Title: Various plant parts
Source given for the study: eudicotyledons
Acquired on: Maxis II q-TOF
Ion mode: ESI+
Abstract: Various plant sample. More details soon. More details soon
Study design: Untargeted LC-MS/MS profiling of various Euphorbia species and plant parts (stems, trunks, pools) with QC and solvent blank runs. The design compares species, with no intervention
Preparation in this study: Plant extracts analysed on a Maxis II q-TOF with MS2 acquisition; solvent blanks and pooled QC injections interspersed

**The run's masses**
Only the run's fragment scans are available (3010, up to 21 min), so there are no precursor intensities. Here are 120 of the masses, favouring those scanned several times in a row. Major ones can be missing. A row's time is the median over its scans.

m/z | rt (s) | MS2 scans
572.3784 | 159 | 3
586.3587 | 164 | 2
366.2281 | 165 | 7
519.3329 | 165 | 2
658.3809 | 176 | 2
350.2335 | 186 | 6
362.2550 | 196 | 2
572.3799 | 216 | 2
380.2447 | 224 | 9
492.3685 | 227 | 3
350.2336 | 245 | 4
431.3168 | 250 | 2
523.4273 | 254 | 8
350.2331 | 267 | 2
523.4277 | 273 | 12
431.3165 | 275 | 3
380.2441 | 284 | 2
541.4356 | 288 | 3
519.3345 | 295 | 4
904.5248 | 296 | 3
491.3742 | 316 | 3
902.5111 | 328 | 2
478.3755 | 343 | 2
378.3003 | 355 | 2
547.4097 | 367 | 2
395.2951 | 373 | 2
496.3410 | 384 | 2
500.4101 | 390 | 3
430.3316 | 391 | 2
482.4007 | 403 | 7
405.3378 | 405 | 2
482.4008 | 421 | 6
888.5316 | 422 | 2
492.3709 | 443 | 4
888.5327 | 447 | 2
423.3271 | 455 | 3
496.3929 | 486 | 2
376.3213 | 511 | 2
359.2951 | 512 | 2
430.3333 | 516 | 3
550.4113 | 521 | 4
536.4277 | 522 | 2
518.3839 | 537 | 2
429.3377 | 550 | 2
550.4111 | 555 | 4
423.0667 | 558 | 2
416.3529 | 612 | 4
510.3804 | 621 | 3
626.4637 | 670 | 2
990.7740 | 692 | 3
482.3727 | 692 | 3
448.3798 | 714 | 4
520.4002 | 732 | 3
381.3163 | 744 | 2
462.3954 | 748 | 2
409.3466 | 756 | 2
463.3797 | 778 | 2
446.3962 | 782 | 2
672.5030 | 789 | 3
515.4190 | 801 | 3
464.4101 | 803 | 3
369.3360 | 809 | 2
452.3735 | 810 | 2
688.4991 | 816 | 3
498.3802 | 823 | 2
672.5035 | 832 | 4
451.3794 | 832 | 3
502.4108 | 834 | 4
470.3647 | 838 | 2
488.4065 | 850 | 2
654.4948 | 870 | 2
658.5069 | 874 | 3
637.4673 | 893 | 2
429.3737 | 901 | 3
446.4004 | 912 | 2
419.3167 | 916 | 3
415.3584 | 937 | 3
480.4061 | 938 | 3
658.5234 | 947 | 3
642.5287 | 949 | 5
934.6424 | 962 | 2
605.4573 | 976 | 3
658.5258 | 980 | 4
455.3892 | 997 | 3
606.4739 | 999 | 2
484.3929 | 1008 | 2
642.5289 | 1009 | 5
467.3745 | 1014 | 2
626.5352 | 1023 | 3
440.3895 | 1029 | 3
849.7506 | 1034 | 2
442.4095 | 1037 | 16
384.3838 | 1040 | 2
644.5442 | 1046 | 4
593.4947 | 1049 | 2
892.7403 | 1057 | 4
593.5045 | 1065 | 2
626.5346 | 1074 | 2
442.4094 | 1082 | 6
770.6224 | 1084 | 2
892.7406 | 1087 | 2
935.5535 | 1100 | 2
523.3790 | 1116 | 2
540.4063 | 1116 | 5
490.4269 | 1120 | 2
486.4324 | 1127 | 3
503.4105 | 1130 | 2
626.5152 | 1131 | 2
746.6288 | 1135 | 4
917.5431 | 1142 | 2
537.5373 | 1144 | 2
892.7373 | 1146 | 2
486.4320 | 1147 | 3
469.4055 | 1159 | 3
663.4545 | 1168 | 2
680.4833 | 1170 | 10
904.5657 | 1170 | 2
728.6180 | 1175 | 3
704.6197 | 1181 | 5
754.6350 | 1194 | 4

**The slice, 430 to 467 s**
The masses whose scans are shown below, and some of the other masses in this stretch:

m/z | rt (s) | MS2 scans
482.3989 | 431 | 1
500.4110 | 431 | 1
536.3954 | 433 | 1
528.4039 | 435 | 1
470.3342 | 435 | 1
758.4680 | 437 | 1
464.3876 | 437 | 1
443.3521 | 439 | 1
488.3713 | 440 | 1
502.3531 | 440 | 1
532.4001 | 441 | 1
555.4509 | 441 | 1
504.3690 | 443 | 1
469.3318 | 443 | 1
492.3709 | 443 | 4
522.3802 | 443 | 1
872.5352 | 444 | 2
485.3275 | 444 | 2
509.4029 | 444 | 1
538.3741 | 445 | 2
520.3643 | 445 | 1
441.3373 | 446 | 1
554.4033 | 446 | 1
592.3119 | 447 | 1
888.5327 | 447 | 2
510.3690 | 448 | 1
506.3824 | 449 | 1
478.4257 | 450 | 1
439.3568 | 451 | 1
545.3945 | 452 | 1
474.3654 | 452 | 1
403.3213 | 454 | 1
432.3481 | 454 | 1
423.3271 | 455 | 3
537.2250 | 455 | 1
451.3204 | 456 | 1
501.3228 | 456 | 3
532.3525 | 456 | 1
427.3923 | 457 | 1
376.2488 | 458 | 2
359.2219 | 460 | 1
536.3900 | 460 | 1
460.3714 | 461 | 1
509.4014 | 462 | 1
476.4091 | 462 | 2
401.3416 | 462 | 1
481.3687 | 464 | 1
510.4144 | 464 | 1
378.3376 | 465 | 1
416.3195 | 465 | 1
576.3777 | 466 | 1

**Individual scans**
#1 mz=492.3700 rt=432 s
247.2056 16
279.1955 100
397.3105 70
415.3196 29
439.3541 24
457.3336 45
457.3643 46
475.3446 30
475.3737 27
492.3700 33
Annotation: C29H50NO5+; most likely C29H46O5 as [M+NH4]+. No structure assigned.
Annotated peaks:
492.3700 C29H50NO5+ (precursor)
457.3336 C29H45O4+ (loss of H2O + NH3)
415.3196 C27H43O3+ (loss of C2H7NO2)
397.3105 C27H41O2+
279.1955 C17H27O3+
247.2056 C17H27O+

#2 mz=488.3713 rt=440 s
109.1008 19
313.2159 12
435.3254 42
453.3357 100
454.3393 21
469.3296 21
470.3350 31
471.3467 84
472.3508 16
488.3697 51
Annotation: Small ions: 109.1008 C8H13+. Ranked ion formulas (unconfirmed): C28H51NNaO4+ 0.12.

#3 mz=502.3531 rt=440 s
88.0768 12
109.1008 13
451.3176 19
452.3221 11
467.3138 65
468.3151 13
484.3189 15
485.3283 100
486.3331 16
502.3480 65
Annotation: Neutral losses: H2O + NH3 to 467.3138. Ranked ion formulas (unconfirmed): C30H48NO5+ 0.81. Under C30H48NO5+: peaks explained: 485.3283 C30H45O5+, 467.3138 C30H43O4+, 109.1008 C8H13+.

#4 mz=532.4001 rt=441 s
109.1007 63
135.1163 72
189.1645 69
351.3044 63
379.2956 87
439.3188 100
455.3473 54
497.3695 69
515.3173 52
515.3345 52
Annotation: Best ion formula, uncertain: C32H54NO5+.
Annotated peaks:
439.3188 C29H43O3+
351.3044 C26H39+ (loss of C6H15NO5)
189.1645 C14H21+
109.1007 C8H13+

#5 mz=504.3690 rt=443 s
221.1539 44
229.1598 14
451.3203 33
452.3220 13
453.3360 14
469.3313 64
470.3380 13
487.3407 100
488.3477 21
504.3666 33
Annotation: Ion formula C30H50NO5+; adduct and structure open.
Annotated peaks:
504.3666 C30H50NO5+ (precursor)
488.3477 C30H48O5+•
487.3407 C30H47O5+ (loss of NH3)
470.3380 C30H46O4+•
469.3313 C30H45O4+ (loss of H2O + NH3)
451.3203 C30H43O3+ (loss of 2 H2O + NH3)
229.1598 C16H21O+
221.1539 C14H21O2+

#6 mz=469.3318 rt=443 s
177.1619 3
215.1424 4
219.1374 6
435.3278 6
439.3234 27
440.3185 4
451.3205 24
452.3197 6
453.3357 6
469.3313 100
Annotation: Ion formula C30H45O4+; adduct and structure open.

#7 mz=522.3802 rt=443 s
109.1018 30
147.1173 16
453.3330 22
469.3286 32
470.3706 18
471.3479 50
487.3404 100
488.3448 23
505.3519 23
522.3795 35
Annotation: C30H52NO6+; most likely C30H48O6 as [M+NH4]+. No structure assigned.
Annotated peaks:
522.3795 C30H52NO6+ (precursor)
505.3519 C30H49O6+ (loss of NH3)
487.3404 C30H47O5+ (loss of H2O + NH3)
469.3286 C30H45O4+ (loss of 2 H2O + NH3)
109.1018 C8H13+

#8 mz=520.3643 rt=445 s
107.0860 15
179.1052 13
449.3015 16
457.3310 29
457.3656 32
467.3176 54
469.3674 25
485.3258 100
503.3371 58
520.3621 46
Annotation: Best ion formula, uncertain: C30H50NO6+.
Annotated peaks:
520.3621 C30H50NO6+ (precursor)
503.3371 C30H47O6+ (loss of NH3)
485.3258 C30H45O5+ (loss of H2O + NH3)
467.3176 C30H43O4+ (loss of 2 H2O + NH3)
457.3310 C29H45O4+ (loss of CH5NO2)
107.0860 C8H11+
Possible structures for C30H46O6 [M+NH4]+ (probability):
ilexgeninA, CC1CCC2(C(=O)O)CCC3(C)C(=CCC4C5(C)CCC(O)C(C)(C(=O)O)C5CCC43C)C2C1(C)O, p=0.18
1-Hydroxy-2-oxopomolic acid, CC1CCC2(C(=O)O)CCC3(C)C(=CCC4C5(C)C(O)C(=O)C(O)C(C)(C)C5CCC43C)C2C1(C)O, p=0.06
something else, p=0.76

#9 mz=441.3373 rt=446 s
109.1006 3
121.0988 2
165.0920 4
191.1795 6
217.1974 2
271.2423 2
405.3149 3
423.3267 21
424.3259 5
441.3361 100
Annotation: Ion formula C29H45O3+; adduct and structure open.
Annotated peaks:
441.3361 C29H45O3+ (precursor)
423.3267 C29H43O2+ (loss of H2O)
405.3149 C29H41O+ (loss of 2 H2O)
271.2423 C20H31+ (loss of C9H14O3)
191.1795 C14H23+
109.1006 C8H13+

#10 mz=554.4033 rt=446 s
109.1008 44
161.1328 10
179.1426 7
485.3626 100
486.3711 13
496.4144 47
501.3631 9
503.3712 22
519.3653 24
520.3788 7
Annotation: Neutral losses: H2O + NH3 to 519.3653. Small ions: 109.1008 C8H13+. Ranked ion formulas (unconfirmed): C31H56NO7+ 0.38.

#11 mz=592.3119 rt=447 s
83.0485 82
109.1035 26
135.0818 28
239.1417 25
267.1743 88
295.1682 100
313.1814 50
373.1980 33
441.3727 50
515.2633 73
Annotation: C31H46NO10+; most likely C31H42O10 as [M+NH4]+. No structure assigned.
Annotated peaks:
515.2633 C29H39O8+ (loss of C2H7NO2)
313.1814 C20H25O3+
295.1682 C20H23O2+
267.1743 C19H23O+
239.1417 C17H19O+
83.0485 C5H7O+
Possible structures for C31H42O10 [M+NH4]+ (probability):
CC=C(C)C(=O)OC1C(C)=CC23OC2(CC(C)C3OC(C)=O)C(=O)C(C)C(OC(C)=O)C2C(C1OC(C)=O)C2(C)C, p=0.08
CC=C(C)C(=O)OC1C(C)C(=O)C23CC(C)C(OC(C)=O)C2(C=C(C)C(OC(C)=O)C(OC(C)=O)C2C1C2(C)C)O3, p=0.04
something else, p=0.88

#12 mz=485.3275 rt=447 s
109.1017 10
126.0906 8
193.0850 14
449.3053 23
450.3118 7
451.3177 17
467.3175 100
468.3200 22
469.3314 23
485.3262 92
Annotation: C30H45O5+; most likely C30H44O5 as [M+H]+. No structure assigned.
Annotated peaks:
485.3262 C30H45O5+ (precursor)
467.3175 C30H43O4+ (loss of H2O)
449.3053 C30H41O3+ (loss of 2 H2O)
193.0850 C11H13O3+
109.1017 C8H13+

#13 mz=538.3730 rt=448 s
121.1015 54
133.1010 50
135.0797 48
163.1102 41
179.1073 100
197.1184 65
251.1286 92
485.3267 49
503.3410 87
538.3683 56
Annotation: Unknown.

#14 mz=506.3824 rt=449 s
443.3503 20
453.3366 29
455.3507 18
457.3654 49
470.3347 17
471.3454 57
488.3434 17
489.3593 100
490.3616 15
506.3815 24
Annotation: C30H52NO5+; most likely C30H48O5 as [M+NH4]+. No structure assigned.
Annotated peaks:
506.3815 C30H52NO5+ (precursor)
489.3593 C30H49O5+ (loss of NH3)
471.3454 C30H47O4+ (loss of H2O + NH3)
453.3366 C30H45O3+ (loss of 2 H2O + NH3)
443.3503 C29H47O3+ (loss of CH5NO2)

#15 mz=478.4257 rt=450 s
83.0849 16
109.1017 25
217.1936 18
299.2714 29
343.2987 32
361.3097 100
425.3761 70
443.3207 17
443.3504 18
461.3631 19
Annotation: C30H56NO3+; most likely C30H52O3 as [M+NH4]+. No structure assigned.
Annotated peaks:
425.3761 C30H49O+ (loss of 2 H2O + NH3)
361.3097 C24H41O2+ (loss of C6H15NO)
109.1017 C8H13+
83.0849 C6H11+

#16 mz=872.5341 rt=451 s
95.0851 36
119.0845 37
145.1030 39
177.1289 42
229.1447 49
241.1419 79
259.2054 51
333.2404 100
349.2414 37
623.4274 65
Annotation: Small ions: 95.0851 C7H11+.

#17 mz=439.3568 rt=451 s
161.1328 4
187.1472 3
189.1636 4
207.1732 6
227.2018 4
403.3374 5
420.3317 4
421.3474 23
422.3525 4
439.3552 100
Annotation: Ion formula C30H47O2+; adduct and structure open.
Annotated peaks:
439.3552 C30H47O2+ (precursor)
421.3474 C30H45O+ (loss of H2O)
403.3374 C30H43+ (loss of 2 H2O)
227.2018 C14H27O2+
207.1732 C14H23O+
189.1636 C14H21+
187.1472 C14H19+

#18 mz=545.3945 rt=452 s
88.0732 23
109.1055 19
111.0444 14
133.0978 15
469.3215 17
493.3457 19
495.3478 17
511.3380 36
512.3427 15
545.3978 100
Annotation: Small ions: 111.0444 C6H7O2+.

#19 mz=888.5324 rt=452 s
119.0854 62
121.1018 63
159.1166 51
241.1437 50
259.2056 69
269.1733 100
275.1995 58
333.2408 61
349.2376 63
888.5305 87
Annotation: Small ions: 159.1166 C12H15+, 119.0854 C9H11+.

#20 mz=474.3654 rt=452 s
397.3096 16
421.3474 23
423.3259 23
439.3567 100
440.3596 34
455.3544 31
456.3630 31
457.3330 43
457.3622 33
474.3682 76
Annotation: Ion formula C30H49O4+; adduct and structure open. What was isolated is the M+1 isotope of that ion.

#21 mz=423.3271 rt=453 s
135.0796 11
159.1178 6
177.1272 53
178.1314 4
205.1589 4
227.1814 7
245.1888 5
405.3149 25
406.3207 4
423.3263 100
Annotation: Ion formula C29H43O2+; adduct and structure open.
Annotated peaks:
423.3263 C29H43O2+ (precursor)
405.3149 C29H41O+ (loss of H2O)
245.1888 C17H25O+ (loss of C12H18O)
205.1589 C14H21O+
177.1272 C12H17O+
159.1178 C12H15+
135.0796 C9H11O+

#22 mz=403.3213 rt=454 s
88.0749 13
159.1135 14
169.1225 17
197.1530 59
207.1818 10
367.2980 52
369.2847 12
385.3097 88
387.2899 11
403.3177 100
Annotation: Neutral losses: H2O to 385.3097. Small ions: 169.1225 C10H17O2+, 88.0749 C4H10NO+.

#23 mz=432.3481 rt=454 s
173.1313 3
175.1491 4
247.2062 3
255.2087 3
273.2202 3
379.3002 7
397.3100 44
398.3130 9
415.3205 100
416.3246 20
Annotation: Ion formula C27H46NO3+; adduct and structure open.
Annotated peaks:
415.3205 C27H43O3+ (loss of NH3)
397.3100 C27H41O2+ (loss of H2O + NH3)
379.3002 C27H39O+ (loss of 2 H2O + NH3)

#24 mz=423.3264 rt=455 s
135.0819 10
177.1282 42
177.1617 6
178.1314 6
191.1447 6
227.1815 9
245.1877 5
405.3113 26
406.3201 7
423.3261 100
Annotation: Unassigned.

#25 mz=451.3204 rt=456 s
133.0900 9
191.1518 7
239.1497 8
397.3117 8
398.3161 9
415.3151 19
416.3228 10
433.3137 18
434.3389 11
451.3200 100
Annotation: Best ion formula, uncertain: C30H43O3+.

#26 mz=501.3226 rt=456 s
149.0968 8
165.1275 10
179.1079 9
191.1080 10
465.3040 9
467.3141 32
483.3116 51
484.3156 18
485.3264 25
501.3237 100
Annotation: Ion formula C30H45O6+; adduct and structure open.

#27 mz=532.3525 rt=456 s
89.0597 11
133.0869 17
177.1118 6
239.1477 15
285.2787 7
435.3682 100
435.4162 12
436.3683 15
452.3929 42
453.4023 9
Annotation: Tentatively CCCCCCCCCCCCCCOCCOCCOCCOCCOCCOS(=O)(=O)O or a related isomer (C24H50O9S, [M+NH4]+).
Annotated peaks:
435.3682 C24H51O6+ (loss of H3NO3S)
285.2787 C18H37O2+
177.1118 C8H17O4+
89.0597 C4H9O2+

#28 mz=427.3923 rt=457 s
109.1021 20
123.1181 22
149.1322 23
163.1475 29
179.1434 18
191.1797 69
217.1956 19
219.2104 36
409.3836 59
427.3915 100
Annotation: Ion formula C30H51O+; adduct and structure open. Likely class: Prenol lipids.
Annotated peaks:
427.3915 C30H51O+ (precursor)
409.3836 C30H49+ (loss of H2O)
219.2104 C16H27+
217.1956 C16H25+
191.1797 C14H23+
179.1434 C12H19O+
109.1021 C8H13+

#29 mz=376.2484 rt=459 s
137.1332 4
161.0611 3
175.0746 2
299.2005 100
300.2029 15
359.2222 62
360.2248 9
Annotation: C22H34NO4+; most likely C22H30O4 as [M+NH4]+. No structure assigned.
Annotated peaks:
359.2222 C22H31O4+ (loss of NH3)
299.2005 C20H27O2+ (loss of C2H7NO2)

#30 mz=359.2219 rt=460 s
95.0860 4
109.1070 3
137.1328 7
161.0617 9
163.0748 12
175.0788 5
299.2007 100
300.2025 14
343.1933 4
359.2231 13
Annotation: Elutes with scan 29, and together they fit one molecule, C22H30O4, as [M+NH4]+ there and [M+H]+ here. The ion is then C22H31O4+.
Annotated peaks:
359.2231 C22H31O4+ (precursor)
299.2007 C20H27O2+ (loss of C2H4O2)
163.0748 C10H11O2+ (loss of C12H20O2)
137.1328 C10H17+
95.0860 C7H11+

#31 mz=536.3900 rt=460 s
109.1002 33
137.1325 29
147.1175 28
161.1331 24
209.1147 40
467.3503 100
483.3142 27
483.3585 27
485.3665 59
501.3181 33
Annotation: Small ions: 137.1325 C10H17+.

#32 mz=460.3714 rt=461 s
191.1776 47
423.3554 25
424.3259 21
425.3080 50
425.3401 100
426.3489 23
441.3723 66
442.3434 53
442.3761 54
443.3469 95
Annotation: No annotation.

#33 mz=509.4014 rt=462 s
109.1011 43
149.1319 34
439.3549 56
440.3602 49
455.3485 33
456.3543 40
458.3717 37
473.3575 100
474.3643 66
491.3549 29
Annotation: Neutral losses: H2O + NH3 to 474.3643. Small ions: 109.1011 C8H13+.

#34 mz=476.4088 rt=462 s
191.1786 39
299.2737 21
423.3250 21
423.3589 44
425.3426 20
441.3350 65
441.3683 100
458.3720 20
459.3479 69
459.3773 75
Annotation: C30H54NO3+; most likely C30H50O3 as [M+NH4]+. No structure assigned.

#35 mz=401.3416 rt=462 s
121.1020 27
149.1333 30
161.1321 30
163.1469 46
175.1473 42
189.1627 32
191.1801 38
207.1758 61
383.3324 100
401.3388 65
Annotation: C27H45O2+; most likely C27H44O2 as [M+H]+. No structure assigned.
Annotated peaks:
401.3388 C27H45O2+ (precursor)
383.3324 C27H43O+ (loss of H2O)
191.1801 C14H23+
189.1627 C14H21+
Possible structures for C27H44O2 [M+H]+ (probability):
CC1(C)C(O)CCC2(C)C1CCC1(C)C2CCC2C1(C)CCC1(C)CCC3OC321, p=0.10
CC12CCC(=O)C1C1CCC3C4(C)CCC(O)C(C)(C)C4CCC3(C)C1(C)CC2, p=0.09
something else, p=0.81

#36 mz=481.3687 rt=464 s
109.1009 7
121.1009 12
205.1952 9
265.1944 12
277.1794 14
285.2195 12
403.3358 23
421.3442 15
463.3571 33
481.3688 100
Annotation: Ion formula C32H49O3+; adduct and structure open.
Annotated peaks:
481.3688 C32H49O3+ (precursor)
463.3571 C32H47O2+ (loss of H2O)
421.3442 C30H45O+ (loss of C2H4O2)
403.3358 C30H43+ (loss of C2H6O3)
277.1794 C17H25O3+
265.1944 C20H25+
205.1952 C15H25+
109.1009 C8H13+

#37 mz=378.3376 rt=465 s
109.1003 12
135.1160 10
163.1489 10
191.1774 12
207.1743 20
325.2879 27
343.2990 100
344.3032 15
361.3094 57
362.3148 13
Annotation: C24H44NO2+; most likely C24H40O2 as [M+NH4]+. No structure assigned.
Annotated peaks:
361.3094 C24H41O2+ (loss of NH3)
343.2990 C24H39O+ (loss of H2O + NH3)
325.2879 C24H37+ (loss of 2 H2O + NH3)
207.1743 C14H23O+ (loss of C10H21NO)
109.1003 C8H13+
Possible structures for C24H40O2 [M+NH4]+ (probability):
Aglaiabbreviatin C, CC(=O)C1CCC2(C)C1CCC1C3(C)CCC(O)C(C)(C)C3CCC12C, p=0.14
something else, p=0.86

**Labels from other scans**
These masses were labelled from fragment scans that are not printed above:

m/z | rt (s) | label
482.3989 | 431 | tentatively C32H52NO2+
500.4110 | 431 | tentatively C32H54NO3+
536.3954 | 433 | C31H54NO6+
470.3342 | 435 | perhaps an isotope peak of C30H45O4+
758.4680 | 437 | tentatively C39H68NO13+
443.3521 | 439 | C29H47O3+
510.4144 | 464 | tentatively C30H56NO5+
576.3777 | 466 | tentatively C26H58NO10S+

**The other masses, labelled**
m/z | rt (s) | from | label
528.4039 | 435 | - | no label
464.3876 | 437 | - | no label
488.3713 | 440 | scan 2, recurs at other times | no label (perhaps background, or a peak's tail)
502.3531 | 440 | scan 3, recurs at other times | no label (perhaps background, or a peak's tail)
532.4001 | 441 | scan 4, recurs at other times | tentatively C32H54NO5+ (perhaps background, or a peak's tail)
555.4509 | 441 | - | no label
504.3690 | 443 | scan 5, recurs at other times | C30H50NO5+ (perhaps background, or a peak's tail)
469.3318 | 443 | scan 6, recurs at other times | probably C30H45O4+ (perhaps background, or a peak's tail)
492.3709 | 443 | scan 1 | probably C29H46O5 [M+NH4]+
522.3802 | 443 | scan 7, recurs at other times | probably C30H48O6 [M+NH4]+ (perhaps background, or a peak's tail)
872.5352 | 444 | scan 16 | no label
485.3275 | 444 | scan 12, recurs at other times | probably C30H44O5 [M+H]+ (perhaps background, or a peak's tail)
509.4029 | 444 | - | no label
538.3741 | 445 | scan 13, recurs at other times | no label (perhaps background, or a peak's tail)
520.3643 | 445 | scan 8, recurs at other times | tentatively C30H50NO6+ (perhaps background, or a peak's tail)
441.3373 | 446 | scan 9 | C29H45O3+
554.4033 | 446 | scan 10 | no label
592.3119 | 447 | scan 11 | probably C31H42O10 [M+NH4]+
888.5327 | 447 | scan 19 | no label
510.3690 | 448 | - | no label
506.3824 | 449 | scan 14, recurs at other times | probably C30H48O5 [M+NH4]+ (perhaps background, or a peak's tail)
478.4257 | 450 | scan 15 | probably C30H52O3 [M+NH4]+
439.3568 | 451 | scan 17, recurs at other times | C30H47O2+ (perhaps background, or a peak's tail)
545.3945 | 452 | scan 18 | no label
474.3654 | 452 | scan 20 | perhaps an isotope peak of C30H49O4+
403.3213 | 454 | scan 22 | no label
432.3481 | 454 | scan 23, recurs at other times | C27H46NO3+ (perhaps background, or a peak's tail)
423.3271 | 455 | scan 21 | C29H43O2+
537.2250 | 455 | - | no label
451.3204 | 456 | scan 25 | tentatively C30H43O3+
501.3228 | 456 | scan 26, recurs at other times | probably C30H45O6+ (perhaps background, or a peak's tail)
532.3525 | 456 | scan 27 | tentatively CCCCCCCCCCCCCCOCCOCCOCCOCCOCCOS(=O)(=O)O or an isomer, C24H50O9S [M+NH4]+, usually a lab contaminant
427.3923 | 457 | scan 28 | C30H51O+
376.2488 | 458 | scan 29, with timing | probably [M+NH4]+ of the molecule that gives 359.2219 (C22H30O4)
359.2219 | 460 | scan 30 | probably C22H30O4 [M+H]+
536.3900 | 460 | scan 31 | no label
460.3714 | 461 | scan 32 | no label
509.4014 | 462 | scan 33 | no label
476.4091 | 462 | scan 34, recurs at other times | probably C30H50O3 [M+NH4]+ (perhaps background, or a peak's tail)
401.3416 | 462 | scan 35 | probably C27H44O2 [M+H]+
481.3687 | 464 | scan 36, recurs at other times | C32H49O3+ (perhaps background, or a peak's tail)
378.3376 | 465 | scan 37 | probably C24H40O2 [M+NH4]+
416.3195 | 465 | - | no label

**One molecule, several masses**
- At 460 s, 2 masses probably come from one molecule, C22H30O4: 359.2219 [M+H]+ and 376.2488 [M+NH4]+.